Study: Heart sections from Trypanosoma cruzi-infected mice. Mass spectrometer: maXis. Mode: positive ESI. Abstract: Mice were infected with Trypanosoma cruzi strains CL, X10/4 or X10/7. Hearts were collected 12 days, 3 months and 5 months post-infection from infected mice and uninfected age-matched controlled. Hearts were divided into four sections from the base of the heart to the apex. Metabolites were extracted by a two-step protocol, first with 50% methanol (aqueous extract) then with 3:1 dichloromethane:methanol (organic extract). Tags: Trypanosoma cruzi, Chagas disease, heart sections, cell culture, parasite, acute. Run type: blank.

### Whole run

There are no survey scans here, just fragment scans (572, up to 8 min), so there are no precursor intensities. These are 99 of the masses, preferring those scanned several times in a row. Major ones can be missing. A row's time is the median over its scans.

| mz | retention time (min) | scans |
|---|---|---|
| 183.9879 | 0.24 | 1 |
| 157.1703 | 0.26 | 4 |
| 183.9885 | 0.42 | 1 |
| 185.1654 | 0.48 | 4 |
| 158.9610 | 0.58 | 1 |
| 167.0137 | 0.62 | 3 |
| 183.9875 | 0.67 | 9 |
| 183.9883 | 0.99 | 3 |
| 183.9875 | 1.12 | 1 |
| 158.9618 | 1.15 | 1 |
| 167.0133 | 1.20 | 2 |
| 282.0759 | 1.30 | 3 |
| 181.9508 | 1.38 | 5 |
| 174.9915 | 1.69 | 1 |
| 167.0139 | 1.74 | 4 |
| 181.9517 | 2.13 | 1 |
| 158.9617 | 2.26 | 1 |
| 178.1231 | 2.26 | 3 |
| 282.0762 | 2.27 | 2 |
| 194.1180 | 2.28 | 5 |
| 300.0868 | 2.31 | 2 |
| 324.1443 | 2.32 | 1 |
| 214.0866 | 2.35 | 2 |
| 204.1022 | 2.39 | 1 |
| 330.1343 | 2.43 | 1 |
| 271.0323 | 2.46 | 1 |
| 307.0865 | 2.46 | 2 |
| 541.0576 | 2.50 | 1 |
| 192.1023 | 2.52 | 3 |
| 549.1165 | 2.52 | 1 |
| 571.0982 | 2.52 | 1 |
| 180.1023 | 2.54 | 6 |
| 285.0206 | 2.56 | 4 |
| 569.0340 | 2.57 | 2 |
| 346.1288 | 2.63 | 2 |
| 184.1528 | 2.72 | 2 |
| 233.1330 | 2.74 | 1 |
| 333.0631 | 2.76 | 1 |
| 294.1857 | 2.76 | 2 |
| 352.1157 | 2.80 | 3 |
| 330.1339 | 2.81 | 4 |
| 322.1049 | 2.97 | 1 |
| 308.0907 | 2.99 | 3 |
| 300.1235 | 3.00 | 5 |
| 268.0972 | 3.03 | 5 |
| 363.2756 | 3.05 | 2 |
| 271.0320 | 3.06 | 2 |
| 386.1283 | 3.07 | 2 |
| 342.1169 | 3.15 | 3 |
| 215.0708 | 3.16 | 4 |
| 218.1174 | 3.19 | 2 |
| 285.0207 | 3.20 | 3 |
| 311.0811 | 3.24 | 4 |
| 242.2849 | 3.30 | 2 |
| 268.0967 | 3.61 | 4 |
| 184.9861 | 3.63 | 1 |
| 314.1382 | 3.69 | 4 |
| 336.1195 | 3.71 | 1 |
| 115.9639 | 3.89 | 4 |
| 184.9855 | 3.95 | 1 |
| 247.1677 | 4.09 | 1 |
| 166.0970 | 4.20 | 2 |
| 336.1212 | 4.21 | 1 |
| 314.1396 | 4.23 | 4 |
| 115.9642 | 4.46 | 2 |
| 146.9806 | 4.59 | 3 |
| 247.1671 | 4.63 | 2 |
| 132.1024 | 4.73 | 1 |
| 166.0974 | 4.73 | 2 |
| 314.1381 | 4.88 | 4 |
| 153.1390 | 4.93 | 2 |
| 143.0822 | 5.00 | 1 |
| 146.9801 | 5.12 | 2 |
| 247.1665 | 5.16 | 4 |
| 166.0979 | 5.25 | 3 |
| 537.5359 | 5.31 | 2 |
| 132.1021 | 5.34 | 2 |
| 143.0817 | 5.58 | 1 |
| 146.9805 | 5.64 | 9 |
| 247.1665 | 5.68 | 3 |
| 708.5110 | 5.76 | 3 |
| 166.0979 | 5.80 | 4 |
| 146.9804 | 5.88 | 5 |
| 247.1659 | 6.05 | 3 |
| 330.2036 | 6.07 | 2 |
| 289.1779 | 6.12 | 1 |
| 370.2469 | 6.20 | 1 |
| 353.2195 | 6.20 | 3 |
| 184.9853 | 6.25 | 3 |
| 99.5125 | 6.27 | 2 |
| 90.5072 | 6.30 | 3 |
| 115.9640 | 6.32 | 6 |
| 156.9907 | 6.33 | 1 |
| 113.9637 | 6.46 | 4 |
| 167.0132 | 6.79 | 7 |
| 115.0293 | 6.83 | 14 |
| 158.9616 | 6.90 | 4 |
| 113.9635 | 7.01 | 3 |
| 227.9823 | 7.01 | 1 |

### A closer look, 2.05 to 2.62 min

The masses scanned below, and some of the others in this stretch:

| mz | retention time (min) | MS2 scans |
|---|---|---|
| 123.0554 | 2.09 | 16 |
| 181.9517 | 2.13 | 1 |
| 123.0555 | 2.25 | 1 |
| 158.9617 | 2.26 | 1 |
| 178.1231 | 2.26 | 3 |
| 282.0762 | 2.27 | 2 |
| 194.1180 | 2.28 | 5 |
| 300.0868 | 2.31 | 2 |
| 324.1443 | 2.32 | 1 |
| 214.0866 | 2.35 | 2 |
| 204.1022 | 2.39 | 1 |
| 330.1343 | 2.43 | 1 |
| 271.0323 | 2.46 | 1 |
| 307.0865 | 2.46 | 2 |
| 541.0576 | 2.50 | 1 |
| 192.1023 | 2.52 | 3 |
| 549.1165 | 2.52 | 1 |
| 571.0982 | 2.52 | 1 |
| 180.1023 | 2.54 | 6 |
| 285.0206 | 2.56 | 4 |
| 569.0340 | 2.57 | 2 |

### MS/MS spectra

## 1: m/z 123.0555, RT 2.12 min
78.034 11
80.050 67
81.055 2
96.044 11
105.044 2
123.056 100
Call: Ion formula C6H7N2O+; adduct and structure open. Confidence 1.00. Class: Pyridines and derivatives.
Annotated peaks: 78.034: C5H4N+ (CH3NO lost) | 80.050: C5H6N+ (HNCO lost) | 96.044: C5H6NO+ (HCN lost) | 123.056: precursor

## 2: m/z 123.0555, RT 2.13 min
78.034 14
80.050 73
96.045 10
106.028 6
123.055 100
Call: C6H6N2O, seen as [M+H]+; assigned to Nicotinamide, NC(=O)c1cccnc1. Confidence 0.90. Class: Pyridines and derivatives.
Annotated peaks: 78.034: C5H4N+ (CH3NO lost) | 80.050: C5H6N+ (HNCO lost) | 96.045: C5H6NO+ (HCN lost) | 106.028: C6H4NO+ (NH3 lost) | 123.055: precursor
Structure candidates for C6H6N2O [M+H]+, most likely first: 0.90 Nicotinamide, NC(=O)c1cccnc1 | 0.10 other

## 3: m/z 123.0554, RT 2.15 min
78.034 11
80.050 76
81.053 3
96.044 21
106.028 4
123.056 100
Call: Ion formula C6H7N2O+; adduct and structure open. Confidence 1.00. Class: Pyridines and derivatives.
Annotated peaks: 78.034: C5H4N+ (CH3NO lost) | 80.050: C5H6N+ (HNCO lost) | 96.044: C5H6NO+ (HCN lost) | 106.028: C6H4NO+ (NH3 lost) | 123.056: precursor

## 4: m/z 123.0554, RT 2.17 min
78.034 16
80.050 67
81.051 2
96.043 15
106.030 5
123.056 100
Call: Ion formula C6H7N2O+; adduct and structure open. Confidence 1.00. Class: Pyridines and derivatives.
Annotated peaks: 78.034: C5H4N+ (CH3NO lost) | 80.050: C5H6N+ (HNCO lost) | 96.043: C5H6NO+ (HCN lost) | 106.030: C6H4NO+ (NH3 lost) | 123.056: precursor

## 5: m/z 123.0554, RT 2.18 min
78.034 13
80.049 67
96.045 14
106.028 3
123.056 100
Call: Ion formula C6H7N2O+; adduct and structure open. Confidence 1.00. Class: Pyridines and derivatives.
Annotated peaks: 78.034: C5H4N+ (CH3NO lost) | 80.049: C5H6N+ (HNCO lost) | 96.045: C5H6NO+ (HCN lost) | 106.028: C6H4NO+ (NH3 lost) | 123.056: precursor

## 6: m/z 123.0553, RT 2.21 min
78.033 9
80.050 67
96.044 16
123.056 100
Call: C6H6N2O, seen as [M+H]+; assigned to Nicotinamide, NC(=O)c1cccnc1. Confidence 0.90.
Annotated peaks: 78.033: C5H4N+ (CH3NO lost) | 80.050: C5H6N+ (HNCO lost) | 96.044: C5H6NO+ (HCN lost) | 123.056: precursor
Structure candidates for C6H6N2O [M+H]+, most likely first: 0.90 Nicotinamide, NC(=O)c1cccnc1 | 0.10 other

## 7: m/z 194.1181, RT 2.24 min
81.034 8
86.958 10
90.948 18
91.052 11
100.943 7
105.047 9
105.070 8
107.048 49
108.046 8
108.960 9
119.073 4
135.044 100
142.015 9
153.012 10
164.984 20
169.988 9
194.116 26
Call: Ion formula C11H16NO2+; adduct and structure open. Confidence 1.00.
Annotated peaks: 81.034: C5H5O+ | 105.070: C8H9+ (C3H7NO2 lost) | 107.048: C7H7O+ (C4H9NO lost) | 135.044: C8H7O2+ (C3H9N lost) | 194.116: precursor

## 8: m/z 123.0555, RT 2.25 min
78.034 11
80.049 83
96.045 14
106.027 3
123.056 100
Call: C6H6N2O, seen as [M+H]+; assigned to Nicotinamide, NC(=O)c1cccnc1. Confidence 0.91. Class: Pyridines and derivatives.
Annotated peaks: 78.034: C5H4N+ (CH3NO lost) | 80.049: C5H6N+ (HNCO lost) | 96.045: C5H6NO+ (HCN lost) | 106.027: C6H4NO+ (NH3 lost) | 123.056: precursor
Structure candidates for C6H6N2O [M+H]+, most likely first: 0.91 Nicotinamide, NC(=O)c1cccnc1 | 0.09 other

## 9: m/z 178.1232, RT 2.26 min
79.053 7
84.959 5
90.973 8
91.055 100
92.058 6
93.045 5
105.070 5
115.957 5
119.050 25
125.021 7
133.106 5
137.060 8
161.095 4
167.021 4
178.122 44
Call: Ion formula C11H16NO+; adduct and structure open. Confidence 0.99.
Annotated peaks: 79.053: C6H7+ (C5H9NO lost) | 91.055: C7H7+ (C4H9NO lost) | 105.070: C8H9+ (C3H7NO lost) | 119.050: C8H7O+ (C3H9N lost) | 161.095: C11H13O+ (NH3 lost) | 178.122: precursor
Structure candidates for C11H16NO [M]+, most likely first: 0.34 (2-formylphenyl)methyl-trimethylazanium, C[N+](C)(C)Cc1ccccc1C=O | 0.25 (4-formylphenyl)methyl-trimethylazanium, C[N+](C)(C)Cc1ccc(C=O)cc1 | 0.05 trimethyl-(2-oxo-1-phenylethyl)azanium, C[N+](C)(C)C(C=O)c1ccccc1 | 0.05 trimethyl(phenacyl)azanium, C[N+](C)(C)CC(=O)c1ccccc1 | 0.31 other

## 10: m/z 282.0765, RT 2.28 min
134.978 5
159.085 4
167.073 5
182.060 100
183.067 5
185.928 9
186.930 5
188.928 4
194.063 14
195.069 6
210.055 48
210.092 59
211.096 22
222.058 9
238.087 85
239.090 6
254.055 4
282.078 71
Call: Tentative composition C16H12NO4+. This scan alone may not settle the call. Confidence 0.75.
Annotated peaks: 182.060: C12H8NO+ | 210.055: C13H8NO2+ (C3H4O2 lost) | 210.092: C14H12NO+ (C2O3 lost) | 238.087: C15H12NO2+ (CO2 lost) | 282.078: precursor

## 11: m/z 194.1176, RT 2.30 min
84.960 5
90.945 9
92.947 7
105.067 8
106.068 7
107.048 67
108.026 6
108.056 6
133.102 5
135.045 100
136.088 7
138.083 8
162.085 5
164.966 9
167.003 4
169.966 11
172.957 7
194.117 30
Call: Ion formula C11H16NO2+; adduct and structure open. This scan alone may not settle the call. Confidence 0.98.
Annotated peaks: 107.048: C7H7O+ (C4H9NO lost) | 133.102: C10H13+ (CH3NO2 lost) | 135.045: C8H7O2+ (C3H9N lost) | 194.117: precursor
Structure candidates, most likely first: 0.13 (4-carboxyphenyl)methyl-trimethylazanium, C[N+](C)(C)Cc1ccc(C(=O)O)cc1 as [M]+ | 0.03 2-phenyl-2-(trimethylazaniumyl)acetate, C[N+](C)(C)C(C(=O)[O-])c1ccccc1 as [M+H]+ | 0.03 C[N+](C)(C)CC(=O)c1ccc(O)cc1 as [M]+ (in silico) | 0.81 other

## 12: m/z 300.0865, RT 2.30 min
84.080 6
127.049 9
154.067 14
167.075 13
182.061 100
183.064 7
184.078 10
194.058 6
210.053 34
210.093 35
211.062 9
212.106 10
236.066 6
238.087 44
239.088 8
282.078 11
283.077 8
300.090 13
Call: C16H14NO5+; most likely C16H13NO5 as [M+H]+. No structure assigned. Confidence 0.80.
Annotated peaks: 154.067: C11H8N+ | 182.061: C12H8NO+ | 184.078: C12H10NO+ | 210.093: C14H12NO+ (C2H2O4 lost) | 212.106: C14H14NO+ (C2O4 lost) | 238.087: C15H12NO2+ (CH2O3 lost) | 282.078: C16H12NO4+ (H2O lost) | 300.090: precursor

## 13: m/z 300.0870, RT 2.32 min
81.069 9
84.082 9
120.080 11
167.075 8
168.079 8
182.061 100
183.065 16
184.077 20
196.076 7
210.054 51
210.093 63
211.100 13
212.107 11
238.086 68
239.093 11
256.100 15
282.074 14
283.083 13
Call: C16H14NO5+; most likely C16H13NO5 as [M+H]+. No structure assigned. This scan alone may not settle the call. Confidence 0.75.
Annotated peaks: 81.069: C6H9+ | 120.080: C8H10N+ | 182.061: C12H8NO+ | 184.077: C12H10NO+ | 196.076: C13H10NO+ | 210.054: C13H8NO2+ (C3H6O3 lost) | 210.093: C14H12NO+ (C2H2O4 lost) | 212.107: C14H14NO+ (C2O4 lost) | 238.086: C15H12NO2+ (CH2O3 lost) | 256.100: C15H14NO3+ (CO2 lost) | 282.074: C16H12NO4+ (H2O lost)

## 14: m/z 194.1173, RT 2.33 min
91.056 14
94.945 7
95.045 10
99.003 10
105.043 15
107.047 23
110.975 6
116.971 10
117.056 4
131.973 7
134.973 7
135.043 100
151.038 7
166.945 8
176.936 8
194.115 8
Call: Ion formula C11H16NO2+; adduct and structure open. Confidence 0.99.
Annotated peaks: 135.043: C8H7O2+ (C3H9N lost)

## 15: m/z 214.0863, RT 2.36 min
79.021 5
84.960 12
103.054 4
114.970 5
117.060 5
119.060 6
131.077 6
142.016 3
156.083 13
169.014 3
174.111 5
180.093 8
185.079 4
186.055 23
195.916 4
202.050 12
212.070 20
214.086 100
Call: Tentative composition C11H13NNaO2+. This ion alone may not settle the call.

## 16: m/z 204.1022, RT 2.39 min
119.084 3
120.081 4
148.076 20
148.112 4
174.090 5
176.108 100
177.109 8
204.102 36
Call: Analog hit: 4-Phenyl-3-buten-2-one | CC(=O)C=Cc1ccccc1 | [M+H]+ | delta +57.0215 | +C2H3NO. So [M+H]+ of C12H13NO2. Treat the relationship as a lead only.
Annotated peaks: 119.084: C9H11+ (C3H3NO2 lost) | 148.076: C9H10NO+ (C3H4O lost) | 174.090: C11H12NO+ (CH2O lost) | 176.108: C11H14NO+ (CO lost) | 204.102: precursor

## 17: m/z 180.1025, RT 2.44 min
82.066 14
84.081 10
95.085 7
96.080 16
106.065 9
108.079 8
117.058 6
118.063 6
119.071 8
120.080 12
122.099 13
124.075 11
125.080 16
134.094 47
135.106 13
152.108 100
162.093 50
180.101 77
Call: C10H14NO2+; most likely C10H13NO2 as [M+H]+. No structure assigned. This scan alone may not settle the call. Confidence 0.81.
Annotated peaks: 82.066: C5H8N+ (C5H6O2 lost) | 84.081: C5H10N+ (C5H4O2 lost) | 95.085: C7H11+ (C3H3NO2 lost) | 96.080: C6H10N+ (C4H4O2 lost) | 106.065: C7H8N+ (C3H6O2 lost) | 120.080: C8H10N+ (C2H4O2 lost) | 124.075: C7H10NO+ (C3H4O lost) | 152.108: C9H14NO+ (CO lost) | 162.093: C10H12NO+ (H2O lost) | 180.101: precursor

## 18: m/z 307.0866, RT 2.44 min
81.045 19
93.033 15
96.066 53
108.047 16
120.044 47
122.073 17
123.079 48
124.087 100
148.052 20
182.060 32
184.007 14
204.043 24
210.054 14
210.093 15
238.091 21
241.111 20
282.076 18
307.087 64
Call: C13H15N4O3S+; most likely C13H14N4O3S as [M+H]+. No structure assigned. Confidence 0.96. Class: Benzene and substituted derivatives.
Annotated peaks: 81.045: C4H5N2+ | 93.033: C6H5O+ | 108.047: C3H10NOS+ | 120.044: C7H6NO+ | 124.087: C6H10N3+ | 184.007: C7H6NO3S+ | 204.043: C6H10N3O3S+ | 307.087: precursor
Structure candidates for C13H14N4O3S [M+H]+, most likely first: 0.19 Cc1cc(C)nc(NS(=O)(=O)c2ccc(NC=O)cc2)n1 | 0.08 formylsulfamethin, Cc1cc(NS(=O)(=O)c2ccc(NC=O)cc2)nc(C)n1 | 0.73 other

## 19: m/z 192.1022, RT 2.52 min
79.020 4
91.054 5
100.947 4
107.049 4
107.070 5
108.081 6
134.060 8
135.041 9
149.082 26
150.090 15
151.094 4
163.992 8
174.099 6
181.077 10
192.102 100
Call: Ion formula C11H14NO2+; adduct and structure open. This scan alone may not settle the call. Confidence 0.97.
Annotated peaks: 91.054: C7H7+ | 107.049: C7H7O+ (C4H7NO lost) | 108.081: C7H10N+ (C4H4O2 lost) | 134.060: C8H8NO+ (C3H6O lost) | 150.090: C9H12NO+ (C2H2O lost) | 192.102: precursor

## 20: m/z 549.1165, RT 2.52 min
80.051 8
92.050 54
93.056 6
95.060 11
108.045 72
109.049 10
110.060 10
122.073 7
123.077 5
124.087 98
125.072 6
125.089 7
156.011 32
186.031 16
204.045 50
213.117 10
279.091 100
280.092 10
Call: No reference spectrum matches. No formula scored well. By mass alone: 125.072 C6H9N2O+, 80.051 C5H6N+.

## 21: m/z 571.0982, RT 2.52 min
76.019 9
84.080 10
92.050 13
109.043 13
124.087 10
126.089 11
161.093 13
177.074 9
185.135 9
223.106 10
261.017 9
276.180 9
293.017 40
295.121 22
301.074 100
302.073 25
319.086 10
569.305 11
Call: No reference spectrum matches. No formula scored well. By mass alone: 92.050 C6H6N+, 84.080 C5H10N+.

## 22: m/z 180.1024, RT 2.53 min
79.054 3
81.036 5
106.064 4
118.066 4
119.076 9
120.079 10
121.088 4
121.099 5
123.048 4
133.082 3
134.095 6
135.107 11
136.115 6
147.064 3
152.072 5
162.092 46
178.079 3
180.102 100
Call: C10H14NO2+; most likely C10H13NO2 as [M+H]+. No structure assigned. This scan alone may not settle the call. Confidence 0.87.
Annotated peaks: 79.054: C6H7+ | 106.064: C7H8N+ (C3H6O2 lost) | 118.066: C8H8N+ (C2H6O2 lost) | 152.072: C8H10NO2+ (C2H4 lost) | 162.092: C10H12NO+ (H2O lost) | 180.102: precursor
Structure candidates for C10H13NO2 [M+H]+, most likely first: 0.12 fusaric acid, CCCCc1ccc(C(=O)O)nc1 | 0.03 CCC1CCc2cc(C(=O)O)[nH]c21 | 0.85 other

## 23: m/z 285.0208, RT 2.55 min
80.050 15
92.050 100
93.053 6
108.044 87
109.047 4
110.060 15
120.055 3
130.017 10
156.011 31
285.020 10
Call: C10H9ClN4O2S, seen as [M+H]+. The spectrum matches Sulfachloropyridazine, c1cc(N)ccc1S(=O)(=O)Nc1ccc(Cl)nn1 (MSI level 2).
Annotated peaks: 80.050: C5H6N+ | 92.050: C6H6N+ | 108.044: C6H6NO+ | 110.060: C6H8NO+ | 120.055: C6H6N3+ | 130.017: C4H5ClN3+ | 156.011: C6H6NO2S+ | 285.020: precursor

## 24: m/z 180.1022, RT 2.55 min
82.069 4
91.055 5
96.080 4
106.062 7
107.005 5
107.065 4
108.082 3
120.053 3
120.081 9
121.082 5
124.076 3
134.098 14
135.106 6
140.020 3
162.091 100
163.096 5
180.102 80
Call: C10H14NO2+; most likely C10H13NO2 as [M+H]+. No structure assigned. Confidence 0.84.
Annotated peaks: 91.055: C7H7+ (C3H7NO2 lost) | 120.081: C8H10N+ (C2H4O2 lost) | 134.098: C9H12N+ (CH2O2 lost) | 162.091: C10H12NO+ (H2O lost) | 180.102: precursor

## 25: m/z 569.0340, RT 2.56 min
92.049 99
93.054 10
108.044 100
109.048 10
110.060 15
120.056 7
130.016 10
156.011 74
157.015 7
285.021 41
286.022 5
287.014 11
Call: Comes out with scan 23, and the two masses fit one molecule, C10H9ClN4O2S, as [M+H]+ there and [2M+H]+ here. The ion is then C20H19Cl2N8O4S2+.
Annotated peaks: 92.049: C6H6N+ | 108.044: C6H6NO+ | 110.060: C6H8NO+ | 120.056: C6H6N3+

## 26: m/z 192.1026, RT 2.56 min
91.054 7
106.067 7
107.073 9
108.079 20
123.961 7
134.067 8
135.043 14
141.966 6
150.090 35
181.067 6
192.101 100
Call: Ion formula C11H14NO2+; adduct and structure open. Confidence 0.98.
Annotated peaks: 91.054: C7H7+ | 108.079: C7H10N+ (C4H4O2 lost) | 135.043: C8H7O2+ (C3H7N lost) | 150.090: C9H12NO+ (C2H2O lost) | 192.101: precursor

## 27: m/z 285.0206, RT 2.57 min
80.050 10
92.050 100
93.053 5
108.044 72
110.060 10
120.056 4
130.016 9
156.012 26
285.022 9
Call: Putatively Sulfachloropyridazine (C10H9ClN4O2S, [M+H]+): O=S(=O)(Nc1ccc(Cl)nn1)c1ccc(N)cc1. Belongs to Benzene and substituted derivatives.
Annotated peaks: 80.050: C5H6N+ | 92.050: C6H6N+ | 108.044: C6H6NO+ | 110.060: C6H8NO+ | 120.056: C6H6N3+ | 130.016: C4H5ClN3+ | 156.012: C6H6NO2S+ | 285.022: precursor

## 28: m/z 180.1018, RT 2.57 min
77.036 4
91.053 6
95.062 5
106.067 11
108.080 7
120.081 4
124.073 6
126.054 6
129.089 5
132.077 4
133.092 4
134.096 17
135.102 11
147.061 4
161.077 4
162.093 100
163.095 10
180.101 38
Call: C10H14NO2+; most likely C10H13NO2 as [M+H]+. No structure assigned. This scan alone may not settle the call. Confidence 0.84.
Annotated peaks: 91.053: C7H7+ (C3H7NO2 lost) | 108.080: C7H10N+ (C3H4O2 lost) | 126.054: C6H8NO2+ (C4H6 lost) | 134.096: C9H12N+ (CH2O2 lost) | 162.093: C10H12NO+ (H2O lost) | 180.101: precursor
Structure candidates for C10H13NO2 [M+H]+, most likely first: 0.14 fusaric acid, CCCCc1ccc(C(=O)O)nc1 | 0.86 other

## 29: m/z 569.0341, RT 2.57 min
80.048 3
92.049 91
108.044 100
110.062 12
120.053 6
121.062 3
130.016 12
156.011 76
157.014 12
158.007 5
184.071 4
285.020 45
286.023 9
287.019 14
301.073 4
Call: Appears at about the same time as scan 23, and the two masses fit one molecule, C10H9ClN4O2S, as [M+H]+ there and [2M+H]+ here. The ion is then C20H19Cl2N8O4S2+.
Annotated peaks: 92.049: C6H6N+ | 108.044: C6H6NO+ | 110.062: C6H8NO+

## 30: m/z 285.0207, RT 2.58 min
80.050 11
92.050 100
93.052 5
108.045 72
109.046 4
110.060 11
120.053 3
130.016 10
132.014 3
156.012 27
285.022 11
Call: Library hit: Sulfachloropyridazine; C10H9ClN4O2S; [M+H]+; Nc1ccc(S(=O)(=O)Nc2ccc(Cl)nn2)cc1. Class: Benzenoids / Benzene and substituted derivatives.
Annotated peaks: 80.050: C5H6N+ | 92.050: C6H6N+ | 108.045: C6H6NO+ | 110.060: C6H8NO+ | 130.016: C4H5ClN3+ | 156.012: C6H6NO2S+ | 285.022: precursor

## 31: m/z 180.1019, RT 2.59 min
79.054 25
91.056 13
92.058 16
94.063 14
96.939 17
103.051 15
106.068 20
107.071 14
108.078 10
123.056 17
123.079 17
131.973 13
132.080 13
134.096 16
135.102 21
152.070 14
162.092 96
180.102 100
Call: C10H14NO2+; most likely C10H13NO2 as [M+H]+. No structure assigned.

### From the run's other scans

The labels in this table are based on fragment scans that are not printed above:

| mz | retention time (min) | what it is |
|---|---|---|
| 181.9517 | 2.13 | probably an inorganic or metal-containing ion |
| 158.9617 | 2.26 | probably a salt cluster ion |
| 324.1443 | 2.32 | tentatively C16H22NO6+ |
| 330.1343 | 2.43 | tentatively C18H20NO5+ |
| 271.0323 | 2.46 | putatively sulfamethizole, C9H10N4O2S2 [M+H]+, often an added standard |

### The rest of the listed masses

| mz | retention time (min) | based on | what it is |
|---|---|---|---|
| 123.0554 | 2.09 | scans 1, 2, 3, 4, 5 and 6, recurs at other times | Nicotinamide, C6H6N2O [M+H]+ (perhaps background, or a peak's tail) |
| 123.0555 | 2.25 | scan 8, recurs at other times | Nicotinamide, C6H6N2O [M+H]+ (perhaps background, or a peak's tail) |
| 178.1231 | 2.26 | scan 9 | C11H16NO+ |
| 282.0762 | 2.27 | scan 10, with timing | probably [M+H-H2O]+ of the molecule that gives 300.0868 (C16H13NO5) |
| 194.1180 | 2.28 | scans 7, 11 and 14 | C11H16NO2+ |
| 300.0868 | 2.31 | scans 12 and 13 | probably C16H13NO5 [M+H]+ |
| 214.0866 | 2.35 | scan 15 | tentatively C11H13NNaO2+ |
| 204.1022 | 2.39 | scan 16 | probably C12H13NO2 [M+H]+ |
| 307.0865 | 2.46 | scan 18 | probably C13H14N4O3S [M+H]+ |
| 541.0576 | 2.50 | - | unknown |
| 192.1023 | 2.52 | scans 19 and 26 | probably C11H14NO2+ |
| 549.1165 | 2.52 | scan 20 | unknown |
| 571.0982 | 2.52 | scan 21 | unknown |
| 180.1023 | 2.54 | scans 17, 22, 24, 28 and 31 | probably C10H13NO2 [M+H]+ |
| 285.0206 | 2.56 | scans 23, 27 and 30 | putatively Sulfachloropyridazine, C10H9ClN4O2S [M+H]+, often an added standard |
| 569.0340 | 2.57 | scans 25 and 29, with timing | probably [2M+H]+ of the molecule that gives 285.0206 (putatively Sulfachloropyridazine), often an added standard |

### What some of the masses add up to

- At 2.31 min, 2 masses probably come from one molecule, C16H13NO5: 300.0868 [M+H]+ and 282.0762 [M+H-H2O]+.
- At 2.56 min, 2 masses probably come from one molecule, putatively Sulfachloropyridazine (C10H9ClN4O2S), often an added standard: 285.0206 [M+H]+ and 569.0340 [2M+H]+.